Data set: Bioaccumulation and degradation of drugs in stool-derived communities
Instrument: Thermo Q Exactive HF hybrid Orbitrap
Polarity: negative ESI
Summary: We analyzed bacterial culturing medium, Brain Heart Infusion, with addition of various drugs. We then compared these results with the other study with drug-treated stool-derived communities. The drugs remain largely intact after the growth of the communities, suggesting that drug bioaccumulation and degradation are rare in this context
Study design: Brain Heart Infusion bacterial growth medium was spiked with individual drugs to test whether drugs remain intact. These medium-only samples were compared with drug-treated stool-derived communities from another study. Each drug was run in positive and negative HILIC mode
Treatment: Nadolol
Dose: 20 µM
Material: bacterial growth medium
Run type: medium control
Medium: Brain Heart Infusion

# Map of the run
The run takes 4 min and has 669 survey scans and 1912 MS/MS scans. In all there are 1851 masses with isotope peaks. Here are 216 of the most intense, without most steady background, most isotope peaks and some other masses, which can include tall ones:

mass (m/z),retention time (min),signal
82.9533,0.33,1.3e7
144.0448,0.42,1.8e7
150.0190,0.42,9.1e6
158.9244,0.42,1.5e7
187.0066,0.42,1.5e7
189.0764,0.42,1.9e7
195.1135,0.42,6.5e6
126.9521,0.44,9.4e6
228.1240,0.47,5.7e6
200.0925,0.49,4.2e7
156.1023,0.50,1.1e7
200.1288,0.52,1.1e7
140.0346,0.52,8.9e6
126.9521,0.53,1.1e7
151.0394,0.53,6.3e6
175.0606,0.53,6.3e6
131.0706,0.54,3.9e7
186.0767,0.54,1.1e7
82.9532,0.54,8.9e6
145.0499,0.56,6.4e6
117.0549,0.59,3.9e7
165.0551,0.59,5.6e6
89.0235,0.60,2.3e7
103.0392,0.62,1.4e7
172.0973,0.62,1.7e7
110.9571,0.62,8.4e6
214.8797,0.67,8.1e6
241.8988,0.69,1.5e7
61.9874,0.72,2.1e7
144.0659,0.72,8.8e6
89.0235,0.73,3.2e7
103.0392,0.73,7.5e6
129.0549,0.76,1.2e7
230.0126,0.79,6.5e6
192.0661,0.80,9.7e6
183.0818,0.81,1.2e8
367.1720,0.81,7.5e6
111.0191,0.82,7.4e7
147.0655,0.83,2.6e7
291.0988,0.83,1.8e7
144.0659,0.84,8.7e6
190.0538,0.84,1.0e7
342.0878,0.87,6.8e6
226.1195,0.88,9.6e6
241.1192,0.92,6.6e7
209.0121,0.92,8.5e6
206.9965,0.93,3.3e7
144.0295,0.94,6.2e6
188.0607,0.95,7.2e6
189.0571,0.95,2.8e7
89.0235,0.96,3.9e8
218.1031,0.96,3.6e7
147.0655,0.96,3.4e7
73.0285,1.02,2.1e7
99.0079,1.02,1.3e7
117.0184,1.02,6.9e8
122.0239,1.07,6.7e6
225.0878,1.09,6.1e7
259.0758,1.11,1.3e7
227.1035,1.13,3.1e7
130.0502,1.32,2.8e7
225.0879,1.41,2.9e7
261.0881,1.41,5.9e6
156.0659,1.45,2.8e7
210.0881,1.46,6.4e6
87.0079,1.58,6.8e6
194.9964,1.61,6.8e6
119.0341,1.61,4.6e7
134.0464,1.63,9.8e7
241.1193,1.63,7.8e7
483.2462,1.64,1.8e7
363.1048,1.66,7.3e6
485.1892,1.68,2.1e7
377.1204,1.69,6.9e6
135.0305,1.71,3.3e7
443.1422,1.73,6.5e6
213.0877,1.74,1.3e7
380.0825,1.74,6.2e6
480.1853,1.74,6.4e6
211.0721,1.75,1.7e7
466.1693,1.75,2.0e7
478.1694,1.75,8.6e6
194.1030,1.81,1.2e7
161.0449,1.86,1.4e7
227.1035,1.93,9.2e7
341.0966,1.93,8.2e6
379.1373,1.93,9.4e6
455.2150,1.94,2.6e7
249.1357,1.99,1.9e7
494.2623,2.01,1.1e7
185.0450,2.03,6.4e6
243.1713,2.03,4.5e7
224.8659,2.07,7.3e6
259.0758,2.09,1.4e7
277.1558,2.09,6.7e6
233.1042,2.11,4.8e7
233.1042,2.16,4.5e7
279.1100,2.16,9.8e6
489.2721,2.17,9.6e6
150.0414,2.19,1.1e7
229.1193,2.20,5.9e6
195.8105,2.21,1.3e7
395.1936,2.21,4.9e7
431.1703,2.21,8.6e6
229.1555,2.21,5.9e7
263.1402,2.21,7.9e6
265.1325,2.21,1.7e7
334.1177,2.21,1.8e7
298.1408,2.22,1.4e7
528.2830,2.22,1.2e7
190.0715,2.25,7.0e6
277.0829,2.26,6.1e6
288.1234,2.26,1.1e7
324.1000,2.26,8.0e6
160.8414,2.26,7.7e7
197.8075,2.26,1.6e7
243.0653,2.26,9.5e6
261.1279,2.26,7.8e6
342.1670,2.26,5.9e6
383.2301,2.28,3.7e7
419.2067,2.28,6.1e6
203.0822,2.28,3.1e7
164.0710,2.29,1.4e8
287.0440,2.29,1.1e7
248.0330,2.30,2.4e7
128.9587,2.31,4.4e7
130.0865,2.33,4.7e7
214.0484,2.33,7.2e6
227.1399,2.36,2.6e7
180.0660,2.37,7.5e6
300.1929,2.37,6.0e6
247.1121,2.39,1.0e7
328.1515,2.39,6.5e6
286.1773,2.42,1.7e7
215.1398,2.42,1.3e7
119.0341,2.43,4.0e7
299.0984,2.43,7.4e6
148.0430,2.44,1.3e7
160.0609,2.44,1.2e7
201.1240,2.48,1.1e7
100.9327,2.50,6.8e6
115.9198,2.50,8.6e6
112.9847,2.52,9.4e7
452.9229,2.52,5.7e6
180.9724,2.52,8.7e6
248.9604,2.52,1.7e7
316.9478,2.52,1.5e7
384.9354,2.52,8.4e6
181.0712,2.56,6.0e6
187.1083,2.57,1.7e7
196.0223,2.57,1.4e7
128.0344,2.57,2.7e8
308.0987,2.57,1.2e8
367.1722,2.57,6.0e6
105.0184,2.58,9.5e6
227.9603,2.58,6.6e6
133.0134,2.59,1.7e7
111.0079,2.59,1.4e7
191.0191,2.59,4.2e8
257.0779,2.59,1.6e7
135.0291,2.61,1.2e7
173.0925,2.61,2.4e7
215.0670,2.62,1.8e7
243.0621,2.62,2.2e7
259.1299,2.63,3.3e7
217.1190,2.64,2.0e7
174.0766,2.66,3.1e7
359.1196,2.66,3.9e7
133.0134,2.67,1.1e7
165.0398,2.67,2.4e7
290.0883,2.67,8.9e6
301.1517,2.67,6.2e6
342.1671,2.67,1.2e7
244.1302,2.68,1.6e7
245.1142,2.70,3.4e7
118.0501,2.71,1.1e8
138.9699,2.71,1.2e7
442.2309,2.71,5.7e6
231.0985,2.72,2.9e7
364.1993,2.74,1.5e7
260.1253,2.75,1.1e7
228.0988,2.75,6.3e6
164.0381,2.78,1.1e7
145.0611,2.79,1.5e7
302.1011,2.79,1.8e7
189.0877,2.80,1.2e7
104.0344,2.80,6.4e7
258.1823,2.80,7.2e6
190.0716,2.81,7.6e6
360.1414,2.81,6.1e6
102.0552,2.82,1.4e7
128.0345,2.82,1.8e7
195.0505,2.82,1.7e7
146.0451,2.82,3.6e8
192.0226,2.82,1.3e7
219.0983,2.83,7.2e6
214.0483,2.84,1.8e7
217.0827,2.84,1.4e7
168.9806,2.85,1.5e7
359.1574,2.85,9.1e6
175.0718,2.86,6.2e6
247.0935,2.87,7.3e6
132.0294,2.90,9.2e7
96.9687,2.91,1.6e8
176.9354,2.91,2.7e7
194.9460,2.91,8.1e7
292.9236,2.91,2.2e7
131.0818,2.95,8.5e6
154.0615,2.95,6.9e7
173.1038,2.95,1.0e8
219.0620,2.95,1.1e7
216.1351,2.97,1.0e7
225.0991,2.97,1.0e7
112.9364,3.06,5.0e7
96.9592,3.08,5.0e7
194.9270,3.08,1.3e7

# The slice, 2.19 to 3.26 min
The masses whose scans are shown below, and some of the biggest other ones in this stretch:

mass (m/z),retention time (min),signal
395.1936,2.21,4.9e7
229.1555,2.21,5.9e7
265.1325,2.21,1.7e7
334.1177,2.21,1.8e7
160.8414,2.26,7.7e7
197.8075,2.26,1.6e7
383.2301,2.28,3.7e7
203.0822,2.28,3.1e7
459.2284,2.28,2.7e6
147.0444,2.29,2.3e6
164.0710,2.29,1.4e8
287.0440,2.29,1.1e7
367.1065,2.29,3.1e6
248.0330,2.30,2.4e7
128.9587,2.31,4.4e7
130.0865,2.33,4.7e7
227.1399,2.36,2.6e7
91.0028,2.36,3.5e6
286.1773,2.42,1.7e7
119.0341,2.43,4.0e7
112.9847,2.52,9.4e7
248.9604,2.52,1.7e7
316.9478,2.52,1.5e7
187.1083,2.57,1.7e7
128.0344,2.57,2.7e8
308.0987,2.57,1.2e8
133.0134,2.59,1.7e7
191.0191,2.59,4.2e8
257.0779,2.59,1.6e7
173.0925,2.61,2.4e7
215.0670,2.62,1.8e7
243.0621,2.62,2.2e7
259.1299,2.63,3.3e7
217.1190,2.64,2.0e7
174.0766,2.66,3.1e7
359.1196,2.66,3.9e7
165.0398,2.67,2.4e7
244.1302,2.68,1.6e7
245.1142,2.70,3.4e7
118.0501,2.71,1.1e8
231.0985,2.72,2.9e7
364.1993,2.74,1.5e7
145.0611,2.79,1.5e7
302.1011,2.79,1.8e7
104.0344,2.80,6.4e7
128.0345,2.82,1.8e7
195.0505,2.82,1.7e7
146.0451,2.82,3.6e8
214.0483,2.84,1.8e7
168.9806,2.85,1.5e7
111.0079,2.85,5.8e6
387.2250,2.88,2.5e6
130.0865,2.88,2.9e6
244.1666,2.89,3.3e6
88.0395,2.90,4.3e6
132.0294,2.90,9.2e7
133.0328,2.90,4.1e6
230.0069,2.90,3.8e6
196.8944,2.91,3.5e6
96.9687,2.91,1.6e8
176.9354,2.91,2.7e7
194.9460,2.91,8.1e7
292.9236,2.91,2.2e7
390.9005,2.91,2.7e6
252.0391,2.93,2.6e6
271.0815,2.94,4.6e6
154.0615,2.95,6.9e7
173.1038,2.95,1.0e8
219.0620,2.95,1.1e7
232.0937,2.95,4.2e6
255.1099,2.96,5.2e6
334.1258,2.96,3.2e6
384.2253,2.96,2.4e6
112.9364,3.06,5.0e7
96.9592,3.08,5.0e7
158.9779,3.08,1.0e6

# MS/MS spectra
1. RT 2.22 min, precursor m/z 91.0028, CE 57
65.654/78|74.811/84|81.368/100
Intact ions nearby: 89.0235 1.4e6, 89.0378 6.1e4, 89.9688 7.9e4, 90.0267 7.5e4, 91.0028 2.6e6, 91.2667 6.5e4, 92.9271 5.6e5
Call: Likely inorganic or metal-containing ion. This scan alone may not settle the call. (p = 0.75)

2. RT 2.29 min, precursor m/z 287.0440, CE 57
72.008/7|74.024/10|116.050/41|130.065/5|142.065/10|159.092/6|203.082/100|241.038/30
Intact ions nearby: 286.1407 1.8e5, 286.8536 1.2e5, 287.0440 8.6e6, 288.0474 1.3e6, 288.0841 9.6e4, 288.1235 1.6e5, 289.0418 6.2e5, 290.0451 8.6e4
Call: Losses from the precursor: CH2O2 to 241.038. Candidate ion formulas, none certain: C11H12ClN2O5-, score 0.27.

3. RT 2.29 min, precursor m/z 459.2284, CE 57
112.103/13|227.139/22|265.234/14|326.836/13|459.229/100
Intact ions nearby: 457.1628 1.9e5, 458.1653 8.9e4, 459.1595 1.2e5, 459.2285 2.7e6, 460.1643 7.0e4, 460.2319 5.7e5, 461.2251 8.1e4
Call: The ion is C20H35N4O6S-. This scan alone may not settle the call.

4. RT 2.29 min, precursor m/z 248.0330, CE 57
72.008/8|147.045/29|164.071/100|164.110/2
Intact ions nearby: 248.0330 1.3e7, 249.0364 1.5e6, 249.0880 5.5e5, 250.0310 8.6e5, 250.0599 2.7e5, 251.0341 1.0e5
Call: Candidate ion formulas, none certain: C9H11ClNO5-, score 0.20.

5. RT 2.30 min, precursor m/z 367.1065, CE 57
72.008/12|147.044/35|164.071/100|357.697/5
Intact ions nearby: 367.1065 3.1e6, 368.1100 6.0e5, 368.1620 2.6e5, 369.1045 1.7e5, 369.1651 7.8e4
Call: Best ion formula, uncertain: C17H19O9-. This scan alone may not settle the call. Some main peaks are unassigned, so the spectrum may be mixed.

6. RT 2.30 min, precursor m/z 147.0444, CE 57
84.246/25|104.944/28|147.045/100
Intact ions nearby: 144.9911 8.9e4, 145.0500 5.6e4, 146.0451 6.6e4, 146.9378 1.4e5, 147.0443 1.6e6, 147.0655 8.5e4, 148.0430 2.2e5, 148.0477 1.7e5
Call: Appears at about the same time as scan 5, which has this ion among its fragments, so it may be a piece broken off in the ion source. Going by this scan only: The ion is C9H7O2-. May be an in-source fragment.

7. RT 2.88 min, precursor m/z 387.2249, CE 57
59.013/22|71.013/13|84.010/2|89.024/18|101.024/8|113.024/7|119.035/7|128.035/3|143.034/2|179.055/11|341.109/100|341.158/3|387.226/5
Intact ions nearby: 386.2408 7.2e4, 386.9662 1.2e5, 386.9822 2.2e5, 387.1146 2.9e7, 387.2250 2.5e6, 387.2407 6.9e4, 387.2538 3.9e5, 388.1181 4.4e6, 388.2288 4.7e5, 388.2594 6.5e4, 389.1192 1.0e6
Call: Reads as magnesium adduct ion (MgC15H38NO6Cl-). (p = 0.51) The spectrum may be mixed.

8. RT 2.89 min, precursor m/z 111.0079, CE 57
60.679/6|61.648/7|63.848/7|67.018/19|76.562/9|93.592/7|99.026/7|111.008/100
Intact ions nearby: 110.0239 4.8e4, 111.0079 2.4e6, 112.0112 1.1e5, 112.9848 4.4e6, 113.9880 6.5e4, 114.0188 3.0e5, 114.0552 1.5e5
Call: Ion C5H3O3-, likely [M-H]- of C5H4O3; structure open.

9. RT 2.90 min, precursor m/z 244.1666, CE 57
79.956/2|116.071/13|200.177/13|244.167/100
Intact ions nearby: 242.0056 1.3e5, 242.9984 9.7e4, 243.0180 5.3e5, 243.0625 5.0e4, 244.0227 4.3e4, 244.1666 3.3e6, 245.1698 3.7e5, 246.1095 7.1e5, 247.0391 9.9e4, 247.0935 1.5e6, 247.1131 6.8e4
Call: Ion C11H22N3O3-, likely [M-H]- of C11H23N3O3; structure open. (p = 0.82).
Peak formulas, by exact mass:
m/z 244.167 precursor
m/z 200.177 C10H22N3O- (CO2 lost)
m/z 116.071 C5H10NO2-
Chance of each structure for C11H23N3O3 [M-H]-:
Lysylvaline, CC(C)C(NC(=O)C(N)CCCCN)C(=O)O, p=0.21
Valyllysine, CC(C)C(N)C(=O)NC(CCCCN)C(=O)O, p=0.03
other, p=0.76

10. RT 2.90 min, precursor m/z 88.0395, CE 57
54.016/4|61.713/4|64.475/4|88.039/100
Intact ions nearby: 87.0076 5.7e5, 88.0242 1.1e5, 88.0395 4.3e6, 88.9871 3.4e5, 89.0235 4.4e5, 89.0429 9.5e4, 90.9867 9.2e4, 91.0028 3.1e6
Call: Best ion formula, uncertain: C3H6NO2-. May be an in-source fragment.

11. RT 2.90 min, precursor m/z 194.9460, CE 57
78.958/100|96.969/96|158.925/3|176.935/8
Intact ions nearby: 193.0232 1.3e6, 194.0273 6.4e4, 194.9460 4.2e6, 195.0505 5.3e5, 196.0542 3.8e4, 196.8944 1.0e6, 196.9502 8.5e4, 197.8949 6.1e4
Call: Likely inorganic or metal-containing ion. (p = 0.80)

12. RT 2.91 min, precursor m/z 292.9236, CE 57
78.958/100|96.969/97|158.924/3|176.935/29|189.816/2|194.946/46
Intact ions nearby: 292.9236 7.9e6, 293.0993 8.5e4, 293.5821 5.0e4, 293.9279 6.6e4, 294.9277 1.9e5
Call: Likely inorganic or metal-containing ion. (p = 0.80)

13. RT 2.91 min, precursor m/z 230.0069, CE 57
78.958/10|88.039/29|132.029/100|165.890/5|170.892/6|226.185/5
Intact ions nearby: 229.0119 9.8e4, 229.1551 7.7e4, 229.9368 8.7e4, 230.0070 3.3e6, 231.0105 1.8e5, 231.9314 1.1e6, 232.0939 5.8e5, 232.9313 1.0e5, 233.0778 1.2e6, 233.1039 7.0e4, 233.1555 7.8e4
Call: Ion C4H9NO8P-, likely [M-H]- of C4H10NO8P; structure open. (p = 0.86).
Peak formulas, by exact mass:
m/z 132.029 C4H6NO4- (H3PO4 lost)
m/z 88.039 C3H6NO2-
m/z 78.958 O3P-
Chance of each structure for C4H10NO8P [M-H]-:
2-amino-3,4-dihydroxy-4-phosphonooxybutanoic acid, NC(C(=O)O)C(O)C(O)OP(=O)(O)O, p=0.28
NC(CC(O)(O)OP(=O)(O)O)C(=O)O (in silico), p=0.08
other, p=0.64

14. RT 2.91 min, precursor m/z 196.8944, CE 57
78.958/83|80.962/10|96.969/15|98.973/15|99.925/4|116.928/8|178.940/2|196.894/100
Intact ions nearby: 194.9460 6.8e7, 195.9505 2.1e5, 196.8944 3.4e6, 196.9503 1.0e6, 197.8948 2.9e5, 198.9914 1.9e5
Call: Likely inorganic or metal-containing ion. (p = 0.80)

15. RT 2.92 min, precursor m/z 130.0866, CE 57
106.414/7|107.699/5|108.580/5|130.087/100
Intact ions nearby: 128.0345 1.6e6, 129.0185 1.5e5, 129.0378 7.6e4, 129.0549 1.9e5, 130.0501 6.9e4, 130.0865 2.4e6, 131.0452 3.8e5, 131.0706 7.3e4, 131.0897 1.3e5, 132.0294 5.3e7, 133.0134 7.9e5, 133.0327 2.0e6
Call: Best ion formula, uncertain: C6H12NO2-. This scan alone may not settle the call.

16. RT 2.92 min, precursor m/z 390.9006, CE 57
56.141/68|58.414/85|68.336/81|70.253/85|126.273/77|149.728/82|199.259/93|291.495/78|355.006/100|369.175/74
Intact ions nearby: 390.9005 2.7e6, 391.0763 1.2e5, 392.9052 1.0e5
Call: Likely inorganic or metal-containing ion. This scan alone may not settle the call. (p = 0.78)

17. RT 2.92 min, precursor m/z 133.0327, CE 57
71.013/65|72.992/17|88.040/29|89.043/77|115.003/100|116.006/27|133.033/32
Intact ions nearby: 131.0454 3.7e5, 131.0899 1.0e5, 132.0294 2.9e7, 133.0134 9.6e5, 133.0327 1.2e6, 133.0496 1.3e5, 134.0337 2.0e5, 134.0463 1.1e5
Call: Tentatively Aspartic acid, NC(CC(=O)O)C(=O)O (C4H7NO4, [M-H]-). The selected precursor is its M+1 isotope peak. (p = 0.51) The spectrum may be mixed.

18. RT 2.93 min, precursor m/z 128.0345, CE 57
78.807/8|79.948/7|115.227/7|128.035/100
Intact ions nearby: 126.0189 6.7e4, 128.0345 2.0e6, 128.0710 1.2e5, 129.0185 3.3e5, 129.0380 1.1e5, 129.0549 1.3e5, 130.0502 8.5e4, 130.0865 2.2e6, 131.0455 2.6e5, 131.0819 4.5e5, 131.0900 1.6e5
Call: The ion is C5H6NO3-. May be an in-source fragment.

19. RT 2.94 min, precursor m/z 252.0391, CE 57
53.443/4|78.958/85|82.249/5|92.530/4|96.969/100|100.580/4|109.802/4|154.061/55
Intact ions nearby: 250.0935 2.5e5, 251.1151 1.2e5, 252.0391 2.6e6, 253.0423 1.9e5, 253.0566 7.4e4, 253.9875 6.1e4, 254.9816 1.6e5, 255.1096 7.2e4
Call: Best ion formula, uncertain: C6H11N3O6P-. (p = 0.82). Class: Carboxylic acids and derivatives.
Peak formulas, by exact mass:
m/z 154.061 C6H8N3O2- (H3PO4 lost)
m/z 96.969 H2O4P-
m/z 78.958 O3P-

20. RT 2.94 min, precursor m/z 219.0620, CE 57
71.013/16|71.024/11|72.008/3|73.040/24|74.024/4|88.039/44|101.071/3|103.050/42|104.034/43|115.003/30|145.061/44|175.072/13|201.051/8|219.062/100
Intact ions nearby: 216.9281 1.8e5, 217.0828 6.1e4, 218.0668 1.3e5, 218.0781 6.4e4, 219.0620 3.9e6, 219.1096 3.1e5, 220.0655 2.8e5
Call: Tentatively H-ser-asp-oh, NC(CO)C(=O)NC(CC(=O)O)C(=O)O or a related isomer (C7H12N2O6, [M-H]-). (p = 0.63).
Peak formulas, by exact mass:
m/z 219.062 precursor
m/z 201.051 C7H9N2O5- (H2O lost)
m/z 175.072 C6H11N2O4- (CO2 lost)
m/z 145.061 C5H9N2O3- (C2H2O3 lost)
m/z 115.003 C4H3O4-
m/z 104.034 C3H6NO3-
m/z 103.050 C3H7N2O2-
m/z 101.071 C4H9N2O-
m/z 88.039 C3H6NO2-
m/z 74.024 C2H4NO2-
m/z 73.040 C2H5N2O-
m/z 72.008 C2H2NO2-
m/z 71.024 C2H3N2O-
m/z 71.013 C3H3O2-

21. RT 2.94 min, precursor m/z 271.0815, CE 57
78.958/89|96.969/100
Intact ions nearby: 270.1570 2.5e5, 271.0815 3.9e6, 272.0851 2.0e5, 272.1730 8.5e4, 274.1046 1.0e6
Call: Candidate ion formulas, none certain: C6H16N4O6P-, score 0.21.

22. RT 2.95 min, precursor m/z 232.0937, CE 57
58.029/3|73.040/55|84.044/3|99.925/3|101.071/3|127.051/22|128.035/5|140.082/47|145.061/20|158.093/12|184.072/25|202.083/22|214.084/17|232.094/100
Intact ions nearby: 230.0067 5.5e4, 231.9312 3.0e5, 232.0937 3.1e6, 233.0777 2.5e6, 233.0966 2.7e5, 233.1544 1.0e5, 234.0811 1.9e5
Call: Tentatively Ser-Gln, NC(=O)CCC(NC(=O)C(N)CO)C(=O)O or a related isomer (C8H15N3O5, [M-H]-). (p = 0.70).
Peak formulas, by exact mass:
m/z 232.094 precursor
m/z 214.084 C8H12N3O4- (H2O lost)
m/z 202.083 C7H12N3O4- (CH2O lost)
m/z 184.072 C7H10N3O3- (CH4O2 lost)
m/z 158.093 C6H12N3O2- (C2H2O3 lost)
m/z 145.061 C5H9N2O3- (C3H5NO2 lost)
m/z 140.082 C6H10N3O- (C2H4O4 lost)
m/z 128.035 C5H6NO3-
m/z 127.051 C5H7N2O2-
m/z 101.071 C4H9N2O-
m/z 84.044 C4H6NO-
m/z 73.040 C2H5N2O-
m/z 58.029 C2H4NO-

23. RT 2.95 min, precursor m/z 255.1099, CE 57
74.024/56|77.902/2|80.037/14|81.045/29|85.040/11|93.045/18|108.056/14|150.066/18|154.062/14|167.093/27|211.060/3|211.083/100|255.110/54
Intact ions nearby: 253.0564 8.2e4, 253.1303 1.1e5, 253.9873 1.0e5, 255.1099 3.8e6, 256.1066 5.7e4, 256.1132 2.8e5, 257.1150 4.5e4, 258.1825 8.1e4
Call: Likely Histidylthreonine, CC(O)C(NC(=O)C(N)Cc1c[nH]cn1)C(=O)O or a close isomer (C10H16N4O4, [M-H]-). (p = 0.71).
Peak formulas, by exact mass:
m/z 255.110 precursor
m/z 211.083 C8H11N4O3- (C2H4O lost)
m/z 167.093 C7H11N4O- (C3H4O3 lost)
m/z 154.062 C6H8N3O2-
m/z 150.066 C7H8N3O-
m/z 108.056 C5H6N3-
m/z 93.045 C5H5N2-
m/z 85.040 C3H5N2O-
m/z 81.045 C4H5N2-
m/z 74.024 C2H4NO2-

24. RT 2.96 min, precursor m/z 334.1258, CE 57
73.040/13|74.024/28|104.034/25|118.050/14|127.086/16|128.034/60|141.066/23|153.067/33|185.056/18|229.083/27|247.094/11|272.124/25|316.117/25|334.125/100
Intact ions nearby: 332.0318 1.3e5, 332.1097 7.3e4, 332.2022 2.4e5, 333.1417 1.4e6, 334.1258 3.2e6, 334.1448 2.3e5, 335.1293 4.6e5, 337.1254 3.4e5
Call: Tentatively Thr-Glu-Ser, CC(O)C(N)C(=O)NC(CCC(=O)O)C(=O)NC(CO)C(=O)O or a related isomer (C12H21N3O8, [M-H]-). (p = 0.59).
Peak formulas, by exact mass:
m/z 334.125 precursor
m/z 272.124 C11H18N3O5- (CH2O3 lost)
m/z 229.083 C9H13N2O5-
m/z 185.056 C7H9N2O4-
m/z 153.067 C7H9N2O2-
m/z 141.066 C6H9N2O2-
m/z 128.034 C5H6NO3-
m/z 127.086 C6H11N2O-
m/z 118.050 C4H8NO3-
m/z 104.034 C3H6NO3-
m/z 74.024 C2H4NO2-
m/z 73.040 C2H5N2O-

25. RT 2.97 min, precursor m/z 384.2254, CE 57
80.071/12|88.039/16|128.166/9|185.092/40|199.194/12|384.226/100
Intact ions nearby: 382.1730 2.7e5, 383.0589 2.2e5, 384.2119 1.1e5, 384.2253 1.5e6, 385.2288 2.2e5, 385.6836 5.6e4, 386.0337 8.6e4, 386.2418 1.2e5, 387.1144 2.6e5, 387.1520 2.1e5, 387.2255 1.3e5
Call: Ion C17H30N5O5-, likely [M-H]- of C17H31N5O5; structure open. (p = 0.89). Class: Polypeptides. This scan alone may not settle the call.
Peak formulas, by exact mass:
m/z 384.226 precursor
m/z 185.092 C8H13N2O3-
m/z 88.039 C3H6NO2-
Chance of each structure for C17H31N5O5 [M-H]-:
CC(NC(=O)C1CCCN1C(=O)C(C)NC(=O)C(N)CCCCN)C(=O)O (in silico), p=0.09
CC(N)C(=O)NC(CCCCN)C(=O)N1CCCC1C(=O)NC(C)C(=O)O (in silico), p=0.03
other, p=0.88

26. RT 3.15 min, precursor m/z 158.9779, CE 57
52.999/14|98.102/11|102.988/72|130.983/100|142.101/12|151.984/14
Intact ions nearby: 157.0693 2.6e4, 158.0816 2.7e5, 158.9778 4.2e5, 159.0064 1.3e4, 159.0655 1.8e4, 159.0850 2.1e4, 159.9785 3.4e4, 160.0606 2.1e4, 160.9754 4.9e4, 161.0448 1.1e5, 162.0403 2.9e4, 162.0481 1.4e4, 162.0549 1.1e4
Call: Reads as magnesium adduct ion (MgC3H3O6-). This scan alone may not settle the call. (p = 0.84)

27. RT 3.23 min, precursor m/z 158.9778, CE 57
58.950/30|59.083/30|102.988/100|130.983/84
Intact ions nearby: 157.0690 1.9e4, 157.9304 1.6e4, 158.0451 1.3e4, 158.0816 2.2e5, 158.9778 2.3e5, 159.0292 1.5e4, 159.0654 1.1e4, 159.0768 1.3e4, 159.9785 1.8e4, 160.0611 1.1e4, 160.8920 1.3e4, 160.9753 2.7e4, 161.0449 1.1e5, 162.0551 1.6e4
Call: Reads as magnesium adduct ion (MgC3H3O6-). This scan alone may not settle the call. (p = 0.84)

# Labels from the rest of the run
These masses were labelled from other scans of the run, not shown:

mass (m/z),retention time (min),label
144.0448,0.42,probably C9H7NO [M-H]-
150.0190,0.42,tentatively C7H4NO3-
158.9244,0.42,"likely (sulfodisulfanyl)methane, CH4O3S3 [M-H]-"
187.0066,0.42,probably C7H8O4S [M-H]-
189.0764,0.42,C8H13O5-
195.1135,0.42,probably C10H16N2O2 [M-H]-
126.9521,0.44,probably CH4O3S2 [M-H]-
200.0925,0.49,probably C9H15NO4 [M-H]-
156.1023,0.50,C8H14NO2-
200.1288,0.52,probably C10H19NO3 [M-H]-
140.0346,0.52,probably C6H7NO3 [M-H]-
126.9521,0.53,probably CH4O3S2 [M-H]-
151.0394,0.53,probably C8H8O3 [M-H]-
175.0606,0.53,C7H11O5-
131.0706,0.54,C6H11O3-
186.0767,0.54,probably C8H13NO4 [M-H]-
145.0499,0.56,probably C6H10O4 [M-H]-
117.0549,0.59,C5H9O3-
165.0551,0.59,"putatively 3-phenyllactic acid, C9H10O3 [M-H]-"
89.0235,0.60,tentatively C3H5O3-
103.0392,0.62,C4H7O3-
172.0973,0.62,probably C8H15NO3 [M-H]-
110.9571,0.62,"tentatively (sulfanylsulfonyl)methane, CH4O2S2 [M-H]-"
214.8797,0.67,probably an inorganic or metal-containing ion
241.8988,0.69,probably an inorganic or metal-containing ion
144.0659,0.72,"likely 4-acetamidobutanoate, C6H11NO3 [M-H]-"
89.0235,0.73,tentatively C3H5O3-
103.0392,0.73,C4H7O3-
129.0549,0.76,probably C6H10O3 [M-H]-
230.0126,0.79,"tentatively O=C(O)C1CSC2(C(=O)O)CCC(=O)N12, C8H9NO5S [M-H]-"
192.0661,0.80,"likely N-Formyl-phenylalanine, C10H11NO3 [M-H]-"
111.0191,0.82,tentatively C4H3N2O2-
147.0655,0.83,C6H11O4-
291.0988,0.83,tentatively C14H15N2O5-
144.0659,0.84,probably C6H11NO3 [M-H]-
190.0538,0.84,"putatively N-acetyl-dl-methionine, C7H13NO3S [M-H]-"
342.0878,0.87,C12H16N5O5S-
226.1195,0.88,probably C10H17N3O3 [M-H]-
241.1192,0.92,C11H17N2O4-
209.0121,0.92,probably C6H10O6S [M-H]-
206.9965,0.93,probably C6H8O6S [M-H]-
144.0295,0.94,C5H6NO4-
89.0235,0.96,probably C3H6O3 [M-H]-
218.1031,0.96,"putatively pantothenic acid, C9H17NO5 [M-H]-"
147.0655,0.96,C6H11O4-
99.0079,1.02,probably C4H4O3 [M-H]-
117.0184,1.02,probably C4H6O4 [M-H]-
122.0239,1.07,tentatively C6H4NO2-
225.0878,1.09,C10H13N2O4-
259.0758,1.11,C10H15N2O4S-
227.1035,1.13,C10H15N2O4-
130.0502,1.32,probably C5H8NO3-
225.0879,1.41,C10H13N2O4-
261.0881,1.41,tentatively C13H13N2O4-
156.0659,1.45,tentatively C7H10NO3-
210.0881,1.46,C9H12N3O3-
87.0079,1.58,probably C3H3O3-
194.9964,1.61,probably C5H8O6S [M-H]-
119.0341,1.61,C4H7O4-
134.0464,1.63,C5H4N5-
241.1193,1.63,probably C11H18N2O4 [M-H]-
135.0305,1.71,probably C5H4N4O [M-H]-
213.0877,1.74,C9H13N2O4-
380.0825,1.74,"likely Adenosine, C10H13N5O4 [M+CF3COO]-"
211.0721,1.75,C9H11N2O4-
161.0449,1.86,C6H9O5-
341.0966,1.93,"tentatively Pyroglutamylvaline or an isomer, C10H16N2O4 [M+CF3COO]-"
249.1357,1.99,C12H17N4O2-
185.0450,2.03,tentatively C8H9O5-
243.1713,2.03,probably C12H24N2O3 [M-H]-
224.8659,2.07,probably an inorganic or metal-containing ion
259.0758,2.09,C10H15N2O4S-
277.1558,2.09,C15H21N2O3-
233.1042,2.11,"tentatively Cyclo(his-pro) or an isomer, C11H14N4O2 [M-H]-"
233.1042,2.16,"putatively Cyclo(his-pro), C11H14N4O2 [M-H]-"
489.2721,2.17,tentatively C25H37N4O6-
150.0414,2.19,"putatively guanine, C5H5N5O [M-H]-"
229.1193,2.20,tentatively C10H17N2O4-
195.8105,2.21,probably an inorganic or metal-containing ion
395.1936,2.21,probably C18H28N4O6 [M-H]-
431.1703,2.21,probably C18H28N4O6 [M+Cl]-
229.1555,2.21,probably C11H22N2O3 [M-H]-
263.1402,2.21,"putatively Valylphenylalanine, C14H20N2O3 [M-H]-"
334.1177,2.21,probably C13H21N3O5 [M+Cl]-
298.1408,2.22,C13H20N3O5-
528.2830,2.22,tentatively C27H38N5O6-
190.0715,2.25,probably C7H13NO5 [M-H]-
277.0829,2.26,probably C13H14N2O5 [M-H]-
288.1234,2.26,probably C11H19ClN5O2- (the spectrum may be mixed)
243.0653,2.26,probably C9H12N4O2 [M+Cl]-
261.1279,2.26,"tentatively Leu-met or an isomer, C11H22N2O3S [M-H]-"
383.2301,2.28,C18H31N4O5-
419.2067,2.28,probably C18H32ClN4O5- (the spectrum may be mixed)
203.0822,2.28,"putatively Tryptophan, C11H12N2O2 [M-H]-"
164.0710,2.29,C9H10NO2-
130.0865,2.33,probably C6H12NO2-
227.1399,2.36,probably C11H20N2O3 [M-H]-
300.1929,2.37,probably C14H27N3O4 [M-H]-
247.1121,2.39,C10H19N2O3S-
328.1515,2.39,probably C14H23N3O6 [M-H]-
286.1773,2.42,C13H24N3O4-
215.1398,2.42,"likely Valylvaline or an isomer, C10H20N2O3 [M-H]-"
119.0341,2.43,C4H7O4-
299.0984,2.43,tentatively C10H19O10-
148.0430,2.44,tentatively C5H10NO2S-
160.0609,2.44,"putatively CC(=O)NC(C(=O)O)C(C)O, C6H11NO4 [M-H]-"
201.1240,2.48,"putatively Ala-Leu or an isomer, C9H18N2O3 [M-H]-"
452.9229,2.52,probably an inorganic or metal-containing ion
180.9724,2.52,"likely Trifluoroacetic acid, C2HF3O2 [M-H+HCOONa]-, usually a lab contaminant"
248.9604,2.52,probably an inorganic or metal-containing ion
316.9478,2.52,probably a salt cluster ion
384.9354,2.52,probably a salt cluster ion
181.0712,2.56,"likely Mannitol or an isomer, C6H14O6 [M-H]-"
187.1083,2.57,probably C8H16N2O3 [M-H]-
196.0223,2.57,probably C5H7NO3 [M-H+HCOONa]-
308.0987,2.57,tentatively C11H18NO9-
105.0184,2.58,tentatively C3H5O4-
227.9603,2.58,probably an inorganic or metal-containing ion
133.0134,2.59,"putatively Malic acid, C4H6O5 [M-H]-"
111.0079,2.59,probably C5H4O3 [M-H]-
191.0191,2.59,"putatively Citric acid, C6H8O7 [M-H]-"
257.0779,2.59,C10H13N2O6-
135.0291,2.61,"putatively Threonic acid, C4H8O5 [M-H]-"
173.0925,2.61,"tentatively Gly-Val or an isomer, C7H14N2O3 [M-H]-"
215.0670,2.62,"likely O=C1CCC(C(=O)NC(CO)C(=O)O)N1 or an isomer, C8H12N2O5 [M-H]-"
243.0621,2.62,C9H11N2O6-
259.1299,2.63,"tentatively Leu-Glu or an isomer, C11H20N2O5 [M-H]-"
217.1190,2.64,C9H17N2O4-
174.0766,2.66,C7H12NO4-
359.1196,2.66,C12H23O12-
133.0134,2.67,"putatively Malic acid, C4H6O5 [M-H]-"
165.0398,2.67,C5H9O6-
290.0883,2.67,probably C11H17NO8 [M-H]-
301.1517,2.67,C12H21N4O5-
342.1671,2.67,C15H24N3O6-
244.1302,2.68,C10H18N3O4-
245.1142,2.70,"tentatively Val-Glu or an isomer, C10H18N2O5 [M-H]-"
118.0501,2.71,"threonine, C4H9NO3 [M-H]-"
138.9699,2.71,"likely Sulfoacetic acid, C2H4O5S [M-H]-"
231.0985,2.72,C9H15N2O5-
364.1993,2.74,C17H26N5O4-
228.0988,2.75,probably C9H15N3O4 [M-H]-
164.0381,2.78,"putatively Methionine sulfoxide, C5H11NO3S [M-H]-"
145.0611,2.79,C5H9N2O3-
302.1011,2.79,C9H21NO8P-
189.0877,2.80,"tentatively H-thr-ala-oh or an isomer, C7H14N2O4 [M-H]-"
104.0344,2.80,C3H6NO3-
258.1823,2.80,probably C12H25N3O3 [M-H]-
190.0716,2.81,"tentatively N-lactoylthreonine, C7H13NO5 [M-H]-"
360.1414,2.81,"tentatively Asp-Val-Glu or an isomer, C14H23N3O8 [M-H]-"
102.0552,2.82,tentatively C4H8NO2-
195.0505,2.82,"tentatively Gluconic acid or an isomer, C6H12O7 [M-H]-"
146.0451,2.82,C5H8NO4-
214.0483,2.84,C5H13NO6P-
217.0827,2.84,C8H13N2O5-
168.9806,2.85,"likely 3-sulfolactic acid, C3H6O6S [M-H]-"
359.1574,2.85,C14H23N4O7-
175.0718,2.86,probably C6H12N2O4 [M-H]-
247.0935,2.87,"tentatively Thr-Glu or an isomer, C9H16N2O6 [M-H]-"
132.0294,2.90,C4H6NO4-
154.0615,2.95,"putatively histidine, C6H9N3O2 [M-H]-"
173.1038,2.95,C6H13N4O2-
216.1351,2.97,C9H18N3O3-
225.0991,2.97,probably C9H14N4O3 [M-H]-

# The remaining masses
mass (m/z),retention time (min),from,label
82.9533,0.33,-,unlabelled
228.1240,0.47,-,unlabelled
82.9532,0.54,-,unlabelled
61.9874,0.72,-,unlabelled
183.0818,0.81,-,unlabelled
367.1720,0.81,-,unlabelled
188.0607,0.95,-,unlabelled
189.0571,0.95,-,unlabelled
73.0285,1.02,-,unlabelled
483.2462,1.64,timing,probably [2M-H]- of the molecule that gives 241.1193 (C11H18N2O4)
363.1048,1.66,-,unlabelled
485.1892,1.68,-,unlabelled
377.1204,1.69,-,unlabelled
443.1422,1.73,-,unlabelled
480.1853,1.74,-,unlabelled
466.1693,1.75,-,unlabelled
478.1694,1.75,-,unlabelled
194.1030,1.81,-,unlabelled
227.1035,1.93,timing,probably [M-H]- of the molecule that gives 341.0966 (tentatively Pyroglutamylvaline or an isomer)
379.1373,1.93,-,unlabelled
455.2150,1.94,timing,probably [2M-H]- of the molecule that gives 341.0966 (tentatively Pyroglutamylvaline or an isomer)
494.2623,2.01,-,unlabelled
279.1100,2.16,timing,probably [M+HCOO]- of the molecule that gives 233.1042 (putatively Cyclo(his-pro))
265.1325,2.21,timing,probably [M+Cl]- of the molecule that gives 229.1555 (C11H22N2O3)
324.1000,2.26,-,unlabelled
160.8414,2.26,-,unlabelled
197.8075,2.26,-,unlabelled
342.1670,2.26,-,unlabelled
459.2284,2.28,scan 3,probably C20H35N4O6S-
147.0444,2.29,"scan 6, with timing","C9H7O2-, probably an in-source fragment of the molecule that gives 367.1065 (tentatively C17H19O9-)"
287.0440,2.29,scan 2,unlabelled
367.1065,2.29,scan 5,tentatively C17H19O9- (the spectrum may be mixed)
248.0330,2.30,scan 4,unlabelled
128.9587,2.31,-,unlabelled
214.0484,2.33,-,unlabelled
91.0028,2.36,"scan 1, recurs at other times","probably an inorganic or metal-containing ion (perhaps background, or a peak's tail)"
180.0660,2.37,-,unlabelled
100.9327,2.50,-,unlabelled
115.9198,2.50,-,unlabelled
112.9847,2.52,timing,"probably [M-H]- of the molecule that gives 180.9724 (likely Trifluoroacetic acid), usually a lab contaminant"
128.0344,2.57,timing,probably [M-H]- of the molecule that gives 196.0223 (C5H7NO3)
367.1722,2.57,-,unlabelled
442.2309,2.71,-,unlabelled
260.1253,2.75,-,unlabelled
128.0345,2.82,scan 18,probably C5H6NO3-
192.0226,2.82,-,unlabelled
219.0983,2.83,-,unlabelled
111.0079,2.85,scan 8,probably C5H4O3 [M-H]-
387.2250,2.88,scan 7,probably a magnesium adduct ion
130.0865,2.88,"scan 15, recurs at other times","tentatively C6H12NO2- (perhaps background, or a peak's tail)"
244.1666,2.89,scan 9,probably C11H23N3O3 [M-H]-
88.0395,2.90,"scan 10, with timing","C3H6NO2-, probably an in-source fragment of the molecule that gives 230.0069 (C4H10NO8P)"
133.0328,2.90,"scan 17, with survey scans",probably an isotope peak of 132.0294
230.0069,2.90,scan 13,probably C4H10NO8P [M-H]-
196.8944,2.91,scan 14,probably an inorganic or metal-containing ion
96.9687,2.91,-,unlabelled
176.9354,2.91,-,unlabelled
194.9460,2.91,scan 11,probably an inorganic or metal-containing ion
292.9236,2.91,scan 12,probably an inorganic or metal-containing ion
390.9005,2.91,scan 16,probably an inorganic or metal-containing ion
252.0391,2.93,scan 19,tentatively C6H11N3O6P-
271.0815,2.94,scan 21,unlabelled
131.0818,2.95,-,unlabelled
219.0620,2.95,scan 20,"tentatively H-ser-asp-oh or an isomer, C7H12N2O6 [M-H]-"
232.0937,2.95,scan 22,"tentatively Ser-Gln or an isomer, C8H15N3O5 [M-H]-"
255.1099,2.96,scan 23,"likely Histidylthreonine or an isomer, C10H16N4O4 [M-H]-"
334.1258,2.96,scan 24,"tentatively Thr-Glu-Ser or an isomer, C12H21N3O8 [M-H]-"
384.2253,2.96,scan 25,probably C17H31N5O5 [M-H]-
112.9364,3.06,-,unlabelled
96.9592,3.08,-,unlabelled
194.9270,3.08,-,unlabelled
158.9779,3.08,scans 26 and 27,probably a magnesium adduct ion

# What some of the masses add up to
- At 1.63 min, 2 masses probably come from one molecule, C11H18N2O4: 241.1193 [M-H]- and 483.2462 [2M-H]-.
- At 1.93 min, 3 masses probably come from one molecule, tentatively Pyroglutamylvaline or an isomer (C10H16N2O4): 341.0966 [M+CF3COO]-, 227.1035 [M-H]- and 455.2150 [2M-H]-.
- At 2.16 min, 2 masses probably come from one molecule, putatively Cyclo(his-pro) (C11H14N4O2): 233.1042 [M-H]- and 279.1100 [M+HCOO]-.
- At 2.21 min, 2 masses probably come from one molecule, C11H22N2O3: 229.1555 [M-H]- and 265.1325 [M+Cl]-.
- At 2.52 min, 2 masses probably come from one molecule, likely Trifluoroacetic acid (C2HF3O2), usually a lab contaminant: 180.9724 [M-H+HCOONa]- and 112.9847 [M-H]-.
- At 2.57 min, 2 masses probably come from one molecule, C5H7NO3: 196.0223 [M-H+HCOONa]- and 128.0344 [M-H]-.
- At 2.90 min, 2 masses probably come from one molecule, C4H10NO8P: 230.0069 [M-H]- and 88.0395 fragment.